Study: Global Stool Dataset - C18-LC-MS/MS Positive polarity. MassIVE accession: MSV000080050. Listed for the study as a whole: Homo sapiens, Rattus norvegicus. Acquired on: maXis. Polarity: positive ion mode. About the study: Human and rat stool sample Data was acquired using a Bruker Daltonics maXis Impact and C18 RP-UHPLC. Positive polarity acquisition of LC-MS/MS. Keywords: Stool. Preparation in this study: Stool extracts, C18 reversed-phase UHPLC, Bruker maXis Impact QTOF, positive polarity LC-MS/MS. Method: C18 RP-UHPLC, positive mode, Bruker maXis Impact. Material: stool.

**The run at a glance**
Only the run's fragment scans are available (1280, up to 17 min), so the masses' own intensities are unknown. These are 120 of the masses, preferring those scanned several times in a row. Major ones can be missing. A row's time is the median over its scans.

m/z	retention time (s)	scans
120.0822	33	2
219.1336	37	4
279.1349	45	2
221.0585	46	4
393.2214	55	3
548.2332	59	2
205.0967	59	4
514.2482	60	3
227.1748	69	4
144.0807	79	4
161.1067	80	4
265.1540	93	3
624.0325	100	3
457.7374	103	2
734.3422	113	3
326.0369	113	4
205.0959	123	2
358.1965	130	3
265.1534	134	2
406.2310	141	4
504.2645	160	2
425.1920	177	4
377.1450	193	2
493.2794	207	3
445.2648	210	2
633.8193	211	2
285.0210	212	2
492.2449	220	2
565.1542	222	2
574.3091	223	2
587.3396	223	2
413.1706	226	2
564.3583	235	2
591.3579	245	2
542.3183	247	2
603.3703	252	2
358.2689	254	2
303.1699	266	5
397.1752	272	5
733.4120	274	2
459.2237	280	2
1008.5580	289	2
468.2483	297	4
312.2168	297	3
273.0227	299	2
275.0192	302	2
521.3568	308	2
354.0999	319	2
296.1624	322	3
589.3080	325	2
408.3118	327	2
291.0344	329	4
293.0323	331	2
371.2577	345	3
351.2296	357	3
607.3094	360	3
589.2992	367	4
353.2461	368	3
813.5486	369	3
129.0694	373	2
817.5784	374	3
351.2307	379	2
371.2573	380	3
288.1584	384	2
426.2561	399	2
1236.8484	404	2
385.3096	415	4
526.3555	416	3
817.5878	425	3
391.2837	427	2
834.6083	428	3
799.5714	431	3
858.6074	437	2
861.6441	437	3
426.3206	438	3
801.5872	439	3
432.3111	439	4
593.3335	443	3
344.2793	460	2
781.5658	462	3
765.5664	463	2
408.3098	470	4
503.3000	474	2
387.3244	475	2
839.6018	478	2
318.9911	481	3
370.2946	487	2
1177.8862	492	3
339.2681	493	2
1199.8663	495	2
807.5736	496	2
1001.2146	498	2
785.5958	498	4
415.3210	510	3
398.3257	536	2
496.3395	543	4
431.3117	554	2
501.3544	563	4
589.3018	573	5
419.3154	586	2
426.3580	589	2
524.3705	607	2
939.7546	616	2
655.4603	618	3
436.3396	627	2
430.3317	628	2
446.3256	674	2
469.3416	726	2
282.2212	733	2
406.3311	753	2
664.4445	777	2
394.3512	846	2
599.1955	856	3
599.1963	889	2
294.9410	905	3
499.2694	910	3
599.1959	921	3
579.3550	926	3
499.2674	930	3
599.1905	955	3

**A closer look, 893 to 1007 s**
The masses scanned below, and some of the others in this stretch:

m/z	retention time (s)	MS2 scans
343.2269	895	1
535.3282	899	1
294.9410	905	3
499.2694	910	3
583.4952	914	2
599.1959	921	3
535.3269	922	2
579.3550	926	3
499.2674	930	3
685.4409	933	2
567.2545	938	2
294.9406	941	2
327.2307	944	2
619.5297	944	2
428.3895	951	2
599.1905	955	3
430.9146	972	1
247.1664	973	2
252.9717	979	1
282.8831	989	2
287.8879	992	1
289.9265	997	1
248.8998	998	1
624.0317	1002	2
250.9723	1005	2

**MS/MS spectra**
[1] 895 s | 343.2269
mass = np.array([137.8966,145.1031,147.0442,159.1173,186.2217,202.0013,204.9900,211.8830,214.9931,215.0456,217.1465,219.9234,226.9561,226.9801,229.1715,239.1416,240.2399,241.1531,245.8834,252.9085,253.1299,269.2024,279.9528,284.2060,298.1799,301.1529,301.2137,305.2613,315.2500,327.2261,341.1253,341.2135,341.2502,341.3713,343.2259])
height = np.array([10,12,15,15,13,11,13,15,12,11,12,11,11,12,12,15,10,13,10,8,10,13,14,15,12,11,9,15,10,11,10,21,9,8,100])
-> Ion formula C22H31O3+; adduct and structure open. Much of the strong signal is not assigned to this ion.

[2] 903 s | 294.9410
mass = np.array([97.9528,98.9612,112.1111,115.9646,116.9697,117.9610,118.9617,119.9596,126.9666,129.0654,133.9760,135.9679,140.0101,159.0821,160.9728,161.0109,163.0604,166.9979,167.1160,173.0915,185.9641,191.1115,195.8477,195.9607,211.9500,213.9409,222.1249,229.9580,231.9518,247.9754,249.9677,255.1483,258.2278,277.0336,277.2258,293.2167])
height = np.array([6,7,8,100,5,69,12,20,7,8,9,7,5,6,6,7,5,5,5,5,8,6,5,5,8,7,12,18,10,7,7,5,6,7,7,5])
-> No confident formula. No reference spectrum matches.

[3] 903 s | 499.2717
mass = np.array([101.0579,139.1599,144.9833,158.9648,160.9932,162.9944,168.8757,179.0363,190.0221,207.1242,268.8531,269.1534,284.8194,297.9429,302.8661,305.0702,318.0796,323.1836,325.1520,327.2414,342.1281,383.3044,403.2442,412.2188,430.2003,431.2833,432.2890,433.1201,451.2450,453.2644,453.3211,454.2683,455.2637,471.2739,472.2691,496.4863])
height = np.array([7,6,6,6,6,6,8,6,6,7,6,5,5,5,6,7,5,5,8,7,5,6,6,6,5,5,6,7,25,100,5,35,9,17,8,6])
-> Ion formula probably C29H39O7+. A better scan would help confirm this.
Peak formulas, by exact mass:
471.2739 C28H39O6+ (CO lost)
453.2644 C28H37O5+ (CH2O2 lost)
451.2450 C28H35O5+ (CH4O2 lost)
403.2442 C24H35O5+ (C5H4O2 lost)
323.1836 C18H27O5+ (C11H12O2 lost)
269.1534 C18H21O2+

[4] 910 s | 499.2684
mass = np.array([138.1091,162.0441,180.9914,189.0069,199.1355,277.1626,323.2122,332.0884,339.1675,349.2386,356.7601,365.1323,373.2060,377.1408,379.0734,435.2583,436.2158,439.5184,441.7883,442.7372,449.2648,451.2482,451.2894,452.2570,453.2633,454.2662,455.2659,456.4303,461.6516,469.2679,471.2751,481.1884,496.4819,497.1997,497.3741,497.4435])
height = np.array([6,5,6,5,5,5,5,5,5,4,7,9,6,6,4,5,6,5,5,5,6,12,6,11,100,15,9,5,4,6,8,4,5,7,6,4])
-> Ion formula probably C29H39O7+.
Peak formulas, by exact mass:
471.2751 C28H39O6+ (CO lost)
453.2633 C28H37O5+ (CH2O2 lost)
452.2570 C28H36O5+•
451.2482 C28H35O5+ (CH4O2 lost)
349.2386 C21H33O4+ (C8H6O3 lost)
277.1626 C13H25O6+

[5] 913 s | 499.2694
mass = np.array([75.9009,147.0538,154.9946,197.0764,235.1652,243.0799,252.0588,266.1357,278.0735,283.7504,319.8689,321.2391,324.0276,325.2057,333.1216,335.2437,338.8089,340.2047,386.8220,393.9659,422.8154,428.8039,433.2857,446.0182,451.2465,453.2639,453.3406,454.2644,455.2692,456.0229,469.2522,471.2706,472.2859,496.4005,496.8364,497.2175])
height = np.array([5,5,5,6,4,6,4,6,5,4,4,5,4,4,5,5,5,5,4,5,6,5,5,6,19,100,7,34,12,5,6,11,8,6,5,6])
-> Ion formula probably C29H39O7+.
Peak formulas, by exact mass:
471.2706 C28H39O6+ (CO lost)
453.2639 C28H37O5+ (CH2O2 lost)
451.2465 C28H35O5+ (CH4O2 lost)
243.0799 C18H11O+

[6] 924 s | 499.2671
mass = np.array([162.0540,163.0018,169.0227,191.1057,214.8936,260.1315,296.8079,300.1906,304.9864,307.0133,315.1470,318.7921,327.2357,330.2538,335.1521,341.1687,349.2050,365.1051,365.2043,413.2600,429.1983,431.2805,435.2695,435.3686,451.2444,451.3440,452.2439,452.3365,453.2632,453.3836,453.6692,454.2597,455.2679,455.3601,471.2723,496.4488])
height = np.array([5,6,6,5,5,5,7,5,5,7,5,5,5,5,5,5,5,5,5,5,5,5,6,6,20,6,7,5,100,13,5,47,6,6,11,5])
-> Losses from the precursor: CO to 471.2723, CH2O2 to 453.2632. No confident formula. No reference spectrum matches.

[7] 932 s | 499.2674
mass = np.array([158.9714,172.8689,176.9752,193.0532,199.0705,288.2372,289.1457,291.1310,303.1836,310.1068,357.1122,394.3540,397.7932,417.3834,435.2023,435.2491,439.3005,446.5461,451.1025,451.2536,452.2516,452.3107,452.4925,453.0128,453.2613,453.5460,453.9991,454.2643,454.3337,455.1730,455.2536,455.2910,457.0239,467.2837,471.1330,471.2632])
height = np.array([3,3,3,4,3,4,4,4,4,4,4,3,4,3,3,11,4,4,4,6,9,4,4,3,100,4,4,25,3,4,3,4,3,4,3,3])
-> Losses from the precursor: CH2O2 to 453.2613, CH2O2 + H2O to 435.2491. No confident formula. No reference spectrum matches.

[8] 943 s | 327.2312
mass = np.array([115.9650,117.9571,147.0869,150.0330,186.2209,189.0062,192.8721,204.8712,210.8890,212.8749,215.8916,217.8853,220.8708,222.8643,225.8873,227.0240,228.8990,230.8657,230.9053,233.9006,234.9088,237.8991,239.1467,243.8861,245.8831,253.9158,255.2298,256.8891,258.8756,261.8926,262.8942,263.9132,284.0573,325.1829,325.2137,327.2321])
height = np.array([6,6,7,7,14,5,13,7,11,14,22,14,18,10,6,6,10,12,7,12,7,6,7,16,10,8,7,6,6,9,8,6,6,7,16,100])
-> Ion formula probably C22H31O2+. Much of the strong signal is not assigned to this ion.

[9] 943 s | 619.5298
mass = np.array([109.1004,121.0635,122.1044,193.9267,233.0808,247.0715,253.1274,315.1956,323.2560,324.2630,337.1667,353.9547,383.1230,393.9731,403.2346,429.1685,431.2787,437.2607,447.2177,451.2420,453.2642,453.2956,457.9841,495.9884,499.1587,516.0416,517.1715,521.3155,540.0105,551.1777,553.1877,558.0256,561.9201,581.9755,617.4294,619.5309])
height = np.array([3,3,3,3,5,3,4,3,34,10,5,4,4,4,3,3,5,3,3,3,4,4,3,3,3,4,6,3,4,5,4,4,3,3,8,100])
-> Ion formula probably C39H71O5+.

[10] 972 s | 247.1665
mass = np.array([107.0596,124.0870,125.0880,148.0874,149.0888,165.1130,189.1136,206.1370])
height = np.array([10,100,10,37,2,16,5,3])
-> Ion formula probably C12H19N6+.
Peak formulas, by exact mass:
189.1136 C10H13N4+ (C2H6N2 lost)
165.1130 C8H13N4+ (C4H6N2 lost)
148.0874 C8H10N3+ (C4H9N3 lost)
124.0870 C6H10N3+ (C6H9N3 lost)
107.0596 C6H7N2+ (C6H12N4 lost)

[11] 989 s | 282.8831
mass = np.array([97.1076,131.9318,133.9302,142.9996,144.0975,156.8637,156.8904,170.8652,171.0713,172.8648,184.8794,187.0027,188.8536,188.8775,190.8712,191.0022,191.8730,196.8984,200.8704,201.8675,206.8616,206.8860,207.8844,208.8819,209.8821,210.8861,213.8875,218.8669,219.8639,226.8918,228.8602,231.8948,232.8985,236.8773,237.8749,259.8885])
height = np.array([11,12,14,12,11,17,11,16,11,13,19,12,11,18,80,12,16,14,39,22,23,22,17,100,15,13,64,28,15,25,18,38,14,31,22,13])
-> Reads as inorganic or metal-containing ion.

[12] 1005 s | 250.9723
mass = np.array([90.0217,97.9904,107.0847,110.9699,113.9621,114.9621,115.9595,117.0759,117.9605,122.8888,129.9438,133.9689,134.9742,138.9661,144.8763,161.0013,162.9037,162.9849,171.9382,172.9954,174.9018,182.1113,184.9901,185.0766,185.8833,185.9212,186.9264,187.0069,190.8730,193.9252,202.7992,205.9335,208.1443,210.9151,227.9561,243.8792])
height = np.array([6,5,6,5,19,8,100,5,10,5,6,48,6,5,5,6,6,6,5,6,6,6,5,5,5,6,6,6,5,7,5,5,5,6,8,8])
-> Reads as inorganic or metal-containing ion. A better scan would help confirm this.

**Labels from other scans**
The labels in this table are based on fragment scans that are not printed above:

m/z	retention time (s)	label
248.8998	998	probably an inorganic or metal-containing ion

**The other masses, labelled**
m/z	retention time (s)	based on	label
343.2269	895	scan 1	probably C22H31O3+ (the spectrum may be mixed)
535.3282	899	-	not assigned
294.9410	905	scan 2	not assigned
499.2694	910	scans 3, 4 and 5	tentatively C29H39O7+
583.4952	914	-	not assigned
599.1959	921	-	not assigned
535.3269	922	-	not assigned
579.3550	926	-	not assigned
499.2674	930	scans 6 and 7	not assigned
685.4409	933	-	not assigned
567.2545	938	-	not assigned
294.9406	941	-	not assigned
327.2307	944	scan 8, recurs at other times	tentatively C22H31O2+ (the spectrum may be mixed) (perhaps background, or a peak's tail)
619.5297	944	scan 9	tentatively C39H71O5+
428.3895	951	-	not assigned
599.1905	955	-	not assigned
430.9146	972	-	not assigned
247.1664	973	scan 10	tentatively C12H19N6+
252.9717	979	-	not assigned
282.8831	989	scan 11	probably an inorganic or metal-containing ion
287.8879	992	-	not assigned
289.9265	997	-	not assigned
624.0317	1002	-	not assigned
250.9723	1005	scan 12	probably an inorganic or metal-containing ion